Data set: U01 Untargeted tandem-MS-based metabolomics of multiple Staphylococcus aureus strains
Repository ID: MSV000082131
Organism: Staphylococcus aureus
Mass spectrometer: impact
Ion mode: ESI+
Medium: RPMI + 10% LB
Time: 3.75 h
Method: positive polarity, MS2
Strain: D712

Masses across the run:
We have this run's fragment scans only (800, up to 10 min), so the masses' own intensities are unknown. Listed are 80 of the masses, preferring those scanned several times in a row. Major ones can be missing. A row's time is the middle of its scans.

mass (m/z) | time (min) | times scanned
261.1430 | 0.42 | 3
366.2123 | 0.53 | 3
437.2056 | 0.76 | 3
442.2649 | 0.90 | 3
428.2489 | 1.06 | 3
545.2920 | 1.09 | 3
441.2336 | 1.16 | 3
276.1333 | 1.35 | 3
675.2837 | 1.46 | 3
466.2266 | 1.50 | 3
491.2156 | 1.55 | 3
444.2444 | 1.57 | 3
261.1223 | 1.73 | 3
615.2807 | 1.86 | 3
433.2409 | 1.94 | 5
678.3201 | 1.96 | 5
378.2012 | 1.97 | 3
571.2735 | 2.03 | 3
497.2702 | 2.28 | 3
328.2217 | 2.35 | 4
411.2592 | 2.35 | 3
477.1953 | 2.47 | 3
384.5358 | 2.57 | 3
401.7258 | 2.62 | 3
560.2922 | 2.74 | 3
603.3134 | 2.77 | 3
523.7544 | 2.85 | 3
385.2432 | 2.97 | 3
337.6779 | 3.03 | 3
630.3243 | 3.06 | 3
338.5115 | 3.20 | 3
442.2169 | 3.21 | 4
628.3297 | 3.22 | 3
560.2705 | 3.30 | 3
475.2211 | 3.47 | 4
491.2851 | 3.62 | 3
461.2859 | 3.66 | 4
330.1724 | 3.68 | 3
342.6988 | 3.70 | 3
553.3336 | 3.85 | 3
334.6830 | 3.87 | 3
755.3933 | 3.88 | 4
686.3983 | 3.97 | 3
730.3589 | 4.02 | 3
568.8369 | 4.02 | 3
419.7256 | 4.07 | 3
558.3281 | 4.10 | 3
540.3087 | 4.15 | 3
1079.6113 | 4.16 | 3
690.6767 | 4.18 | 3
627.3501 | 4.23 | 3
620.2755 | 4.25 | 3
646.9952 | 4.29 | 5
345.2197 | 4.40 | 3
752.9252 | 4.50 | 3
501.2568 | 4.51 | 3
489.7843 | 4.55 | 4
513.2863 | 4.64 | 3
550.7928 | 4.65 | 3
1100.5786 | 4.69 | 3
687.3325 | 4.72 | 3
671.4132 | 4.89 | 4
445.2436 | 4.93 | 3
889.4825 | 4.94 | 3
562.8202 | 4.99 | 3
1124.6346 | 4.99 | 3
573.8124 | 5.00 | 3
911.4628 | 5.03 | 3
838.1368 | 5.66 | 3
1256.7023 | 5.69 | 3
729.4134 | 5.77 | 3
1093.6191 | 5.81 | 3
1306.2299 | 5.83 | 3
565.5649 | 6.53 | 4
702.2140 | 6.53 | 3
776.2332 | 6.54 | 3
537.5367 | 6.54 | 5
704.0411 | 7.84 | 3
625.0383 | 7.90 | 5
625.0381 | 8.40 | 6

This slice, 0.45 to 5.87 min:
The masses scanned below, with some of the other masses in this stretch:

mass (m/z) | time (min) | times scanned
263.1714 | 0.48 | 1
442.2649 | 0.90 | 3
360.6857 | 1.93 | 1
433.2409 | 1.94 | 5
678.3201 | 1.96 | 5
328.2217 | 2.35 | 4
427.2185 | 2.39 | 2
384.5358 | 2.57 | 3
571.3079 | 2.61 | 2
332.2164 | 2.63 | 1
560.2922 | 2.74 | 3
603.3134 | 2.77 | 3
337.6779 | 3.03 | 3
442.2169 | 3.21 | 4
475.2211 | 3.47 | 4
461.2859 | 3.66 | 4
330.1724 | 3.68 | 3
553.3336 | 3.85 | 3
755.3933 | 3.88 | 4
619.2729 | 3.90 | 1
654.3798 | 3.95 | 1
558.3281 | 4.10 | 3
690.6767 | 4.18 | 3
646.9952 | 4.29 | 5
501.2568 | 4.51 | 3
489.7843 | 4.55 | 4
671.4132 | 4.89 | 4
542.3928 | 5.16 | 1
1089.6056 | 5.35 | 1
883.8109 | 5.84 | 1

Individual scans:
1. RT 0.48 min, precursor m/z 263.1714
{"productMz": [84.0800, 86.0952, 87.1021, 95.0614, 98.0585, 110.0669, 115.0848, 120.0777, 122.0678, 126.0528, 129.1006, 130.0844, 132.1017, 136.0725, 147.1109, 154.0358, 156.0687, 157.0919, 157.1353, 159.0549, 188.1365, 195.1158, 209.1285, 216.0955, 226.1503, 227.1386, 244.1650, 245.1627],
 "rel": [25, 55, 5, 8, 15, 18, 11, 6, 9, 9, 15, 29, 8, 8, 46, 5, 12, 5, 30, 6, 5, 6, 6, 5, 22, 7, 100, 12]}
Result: By mass alone: 132.1017 C6H14NO2+, 115.0848 C5H11N2O+, 86.0952 C5H12N+, 84.0800 C5H10N+. Possible markers: 86.0952 (leucine or isoleucine immonium), 84.0800 (lysine or pipecolate immonium).

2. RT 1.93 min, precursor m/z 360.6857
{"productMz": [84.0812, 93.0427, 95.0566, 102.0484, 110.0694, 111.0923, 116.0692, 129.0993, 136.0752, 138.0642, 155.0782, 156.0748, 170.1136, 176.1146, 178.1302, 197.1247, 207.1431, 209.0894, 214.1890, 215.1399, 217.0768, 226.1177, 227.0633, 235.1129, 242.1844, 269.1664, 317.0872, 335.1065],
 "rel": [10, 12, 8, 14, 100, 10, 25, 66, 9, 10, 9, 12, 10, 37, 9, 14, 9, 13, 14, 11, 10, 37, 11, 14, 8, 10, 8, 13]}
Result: By mass alone: 136.0752 C8H10NO+, 116.0692 C5H10NO2+, 84.0812 C5H10N+.

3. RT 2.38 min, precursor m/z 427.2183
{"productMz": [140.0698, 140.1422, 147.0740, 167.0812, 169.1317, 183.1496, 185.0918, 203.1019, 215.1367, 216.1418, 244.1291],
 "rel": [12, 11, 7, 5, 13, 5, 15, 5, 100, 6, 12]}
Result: Composition C19H31N4O7+; not identified further.
Chance of each structure for C19H32N4O8 [M+H-H2O]+:
  CC(C)C(NC(=O)C1CCCN1C(=O)C(NC(=O)C(N)CCC(=O)O)C(C)O)C(=O)O (in silico) (17%)
  none of these (83%)
Peak formulas, by exact mass:
  140.0698: C7H10NO2+
  140.1422: C9H18N+
  147.0740: C5H11N2O3+
  167.0812: C8H11N2O2+
  169.1317: C9H17N2O+
  185.0918: C8H13N2O3+
  203.1019: C8H15N2O4+
  215.1367: C10H19N2O3+

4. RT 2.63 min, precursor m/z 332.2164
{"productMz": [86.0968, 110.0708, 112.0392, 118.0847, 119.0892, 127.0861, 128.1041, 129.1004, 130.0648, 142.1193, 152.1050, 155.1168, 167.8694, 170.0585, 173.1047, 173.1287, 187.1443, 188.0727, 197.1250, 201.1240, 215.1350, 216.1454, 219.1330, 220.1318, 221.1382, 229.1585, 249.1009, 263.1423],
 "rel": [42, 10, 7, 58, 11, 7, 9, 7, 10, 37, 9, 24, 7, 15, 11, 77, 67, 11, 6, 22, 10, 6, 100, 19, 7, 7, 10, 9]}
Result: Likely formula C15H29N3O5 ([M+H]+, ion C15H30N3O5+).
Peak formulas, by exact mass:
  86.0968: C5H12N+
  110.0708: C5H8N3+
  112.0392: C5H6NO2+
  118.0847: C5H12NO2+
  127.0861: C6H11N2O+
  129.1004: C6H13N2O+
  130.0648: C9H8N+
  152.1050: C9H14NO+
  155.1168: C8H15N2O+
  170.0585: C11H8NO+
  173.1047: C11H13N2+
  197.1250: C10H17N2O2+
  215.1350: C10H19N2O3+
  219.1330: C9H19N2O4+
  220.1318: C13H18NO2+

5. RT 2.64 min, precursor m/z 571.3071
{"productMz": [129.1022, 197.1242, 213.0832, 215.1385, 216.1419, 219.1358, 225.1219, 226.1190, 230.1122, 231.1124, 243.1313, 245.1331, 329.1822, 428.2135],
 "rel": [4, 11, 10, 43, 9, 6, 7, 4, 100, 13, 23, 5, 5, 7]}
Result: Likely formula C25H42N6O9 ([M+H]+, ion C25H43N6O9+). Likely class: Polypeptides.
Chance of each structure for C25H42N6O9 [M+H]+:
  CCC(C)C(NC(=O)C(N)CCC(=O)O)C(=O)NC(C(=O)N1CCCC1C(=O)NC(CC(N)=O)C(=O)O)C(C)C (49%)
  none of these (51%)
Peak formulas, by exact mass:
  129.1022: C6H13N2O+
  215.1385: C10H19N2O3+
  219.1358: C14H19O2+
  225.1219: C11H17N2O3+
  230.1122: C9H16N3O4+
  231.1124: C13H15N2O2+
  329.1822: C19H25N2O3+
  428.2135: C23H30N3O5+

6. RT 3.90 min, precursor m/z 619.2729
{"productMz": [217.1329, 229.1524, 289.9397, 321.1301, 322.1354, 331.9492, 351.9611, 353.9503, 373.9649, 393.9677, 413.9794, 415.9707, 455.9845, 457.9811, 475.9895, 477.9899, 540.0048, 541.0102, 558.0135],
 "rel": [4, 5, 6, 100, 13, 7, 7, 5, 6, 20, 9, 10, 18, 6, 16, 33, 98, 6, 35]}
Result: Composition C30H44NaO12+; not identified further. Some main peaks are unassigned, so the spectrum may be mixed.

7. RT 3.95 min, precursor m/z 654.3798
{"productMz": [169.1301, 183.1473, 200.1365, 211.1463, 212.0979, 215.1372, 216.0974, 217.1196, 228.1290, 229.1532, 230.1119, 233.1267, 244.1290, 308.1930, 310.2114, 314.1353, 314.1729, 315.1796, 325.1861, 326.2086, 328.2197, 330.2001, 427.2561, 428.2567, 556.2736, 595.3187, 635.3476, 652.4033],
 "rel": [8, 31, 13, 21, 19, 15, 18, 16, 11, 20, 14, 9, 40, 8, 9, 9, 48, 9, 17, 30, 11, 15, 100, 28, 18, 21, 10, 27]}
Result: Ion formula probably C30H52N7O9+.
Chance of each structure for C30H51N7O9 [M+H]+:
  CCC(C)C(NC(=O)C(N)CC(N)=O)C(=O)N1CCCC1C(=O)N1CCCC1C(=O)NC(CC(C)C)C(=O)NC(C(=O)O)C(C)O (19%)
  CC(C)CC(NC(=O)C1CCCN1C(=O)C1CCCN1C(=O)C(CC(C)C)NC(=O)C(N)CC(N)=O)C(=O)NC(C(=O)O)C(C)O (9%)
  CC(C)CC(N)C(=O)NC(CC(N)=O)C(=O)N1CCCC1C(=O)N1CCCC1C(=O)NC(CC(C)C)C(=O)NC(C(=O)O)C(C)O (in silico) (3%)
  none of these (69%)
Peak formulas, by exact mass:
  183.1473: C10H19N2O+
  200.1365: C9H18N3O2+
  211.1463: C16H19+
  215.1372: C10H19N2O3+
  217.1196: C14H17O2+
  228.1290: C5H18N5O5+
  229.1532: C11H21N2O3+
  233.1267: C13H17N2O2+
  308.1930: C16H26N3O3+
  427.2561: C25H35N2O4+

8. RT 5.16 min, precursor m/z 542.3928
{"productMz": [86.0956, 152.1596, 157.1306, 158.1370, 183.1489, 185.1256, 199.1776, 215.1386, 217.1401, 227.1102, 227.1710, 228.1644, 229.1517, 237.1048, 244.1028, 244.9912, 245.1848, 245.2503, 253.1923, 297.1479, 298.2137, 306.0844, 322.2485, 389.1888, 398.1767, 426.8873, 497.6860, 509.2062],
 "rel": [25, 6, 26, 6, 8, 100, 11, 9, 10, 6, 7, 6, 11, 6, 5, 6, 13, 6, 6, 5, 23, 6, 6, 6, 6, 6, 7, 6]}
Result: By mass alone: 158.1370 C6H16N5+, 86.0956 C5H12N+. Possible markers: 86.0956 (leucine or isoleucine immonium).

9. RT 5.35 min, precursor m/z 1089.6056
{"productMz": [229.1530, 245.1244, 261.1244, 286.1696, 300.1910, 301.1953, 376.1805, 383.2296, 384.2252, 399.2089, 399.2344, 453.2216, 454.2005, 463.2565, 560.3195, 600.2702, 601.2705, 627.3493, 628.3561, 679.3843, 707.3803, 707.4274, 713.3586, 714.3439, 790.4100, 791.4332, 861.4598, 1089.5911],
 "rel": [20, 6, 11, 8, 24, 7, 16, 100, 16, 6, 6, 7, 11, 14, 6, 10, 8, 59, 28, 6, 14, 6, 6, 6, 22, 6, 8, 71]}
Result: [M+H]+ of C55H80N10O13; a weak lead is CCC(C)C(NC(=O)C1CCCN1C(=O)CNC(=O)C1CCCN1C(=O)C(Cc1ccccc1)NC(=O)C1CCCN1C(=O)C(Cc1ccc(O)cc1)NC(=O)C(NC(=O)C(CC(C)C)NC(=O)C(N)CO)C(C)C)C(=O)O or something close to it.
Chance of each structure for C55H80N10O13 [M+H]+:
  CCC(C)C(NC(=O)C1CCCN1C(=O)CNC(=O)C1CCCN1C(=O)C(Cc1ccccc1)NC(=O)C1CCCN1C(=O)C(Cc1ccc(O)cc1)NC(=O)C(NC(=O)C(CC(C)C)NC(=O)C(N)CO)C(C)C)C(=O)O (10%)
  none of these (90%)
Peak formulas, by exact mass:
  229.1530: C11H21N2O3+
  1089.5911: C55H81N10O13+ (precursor)

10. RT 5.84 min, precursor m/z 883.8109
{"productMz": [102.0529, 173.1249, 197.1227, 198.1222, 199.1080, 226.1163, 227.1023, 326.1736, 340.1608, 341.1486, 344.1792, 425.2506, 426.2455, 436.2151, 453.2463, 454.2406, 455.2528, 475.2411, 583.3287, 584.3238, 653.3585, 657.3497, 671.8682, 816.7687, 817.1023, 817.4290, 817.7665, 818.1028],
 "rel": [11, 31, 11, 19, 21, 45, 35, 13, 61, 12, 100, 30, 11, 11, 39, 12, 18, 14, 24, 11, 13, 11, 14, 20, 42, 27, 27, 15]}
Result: By mass alone: 102.0529 C4H8NO2+.

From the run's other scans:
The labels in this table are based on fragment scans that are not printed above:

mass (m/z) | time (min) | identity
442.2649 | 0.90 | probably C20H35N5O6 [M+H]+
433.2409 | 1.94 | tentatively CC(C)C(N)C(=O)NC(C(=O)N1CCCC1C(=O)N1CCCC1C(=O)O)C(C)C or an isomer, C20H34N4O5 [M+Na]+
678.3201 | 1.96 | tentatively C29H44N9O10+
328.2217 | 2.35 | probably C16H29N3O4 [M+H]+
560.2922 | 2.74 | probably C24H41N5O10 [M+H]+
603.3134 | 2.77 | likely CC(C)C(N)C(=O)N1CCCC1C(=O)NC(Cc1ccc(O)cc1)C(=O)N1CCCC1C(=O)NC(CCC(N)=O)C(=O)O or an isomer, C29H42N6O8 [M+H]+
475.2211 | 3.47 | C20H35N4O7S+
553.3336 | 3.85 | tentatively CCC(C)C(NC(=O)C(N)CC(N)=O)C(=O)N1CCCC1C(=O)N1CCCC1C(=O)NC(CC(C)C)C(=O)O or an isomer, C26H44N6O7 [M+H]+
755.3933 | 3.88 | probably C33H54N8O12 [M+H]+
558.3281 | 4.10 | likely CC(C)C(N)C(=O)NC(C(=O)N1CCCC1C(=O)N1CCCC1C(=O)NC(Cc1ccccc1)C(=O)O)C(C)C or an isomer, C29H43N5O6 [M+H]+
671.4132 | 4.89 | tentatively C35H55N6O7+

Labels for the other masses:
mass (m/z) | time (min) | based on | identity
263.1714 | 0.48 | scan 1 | unlabelled
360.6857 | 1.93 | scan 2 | unlabelled
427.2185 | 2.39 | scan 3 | C19H31N4O7+
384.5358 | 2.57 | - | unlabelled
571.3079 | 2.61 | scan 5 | probably C25H42N6O9 [M+H]+
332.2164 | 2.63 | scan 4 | probably C15H29N3O5 [M+H]+
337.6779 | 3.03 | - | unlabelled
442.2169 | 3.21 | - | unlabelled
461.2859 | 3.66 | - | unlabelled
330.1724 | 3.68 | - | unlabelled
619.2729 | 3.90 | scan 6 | probably C30H44NaO12+ (the spectrum may be mixed)
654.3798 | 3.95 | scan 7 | tentatively C30H52N7O9+
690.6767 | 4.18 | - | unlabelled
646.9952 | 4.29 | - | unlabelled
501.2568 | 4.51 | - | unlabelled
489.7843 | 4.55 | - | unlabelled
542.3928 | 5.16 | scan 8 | unlabelled
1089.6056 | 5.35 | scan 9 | tentatively CCC(C)C(NC(=O)C1CCCN1C(=O)CNC(=O)C1CCCN1C(=O)C(Cc1ccccc1)NC(=O)C1CCCN1C(=O)C(Cc1ccc(O)cc1)NC(=O)C(NC(=O)C(CC(C)C)NC(=O)C(N)CO)C(C)C)C(=O)O or an isomer, C55H80N10O13 [M+H]+
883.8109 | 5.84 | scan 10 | unlabelled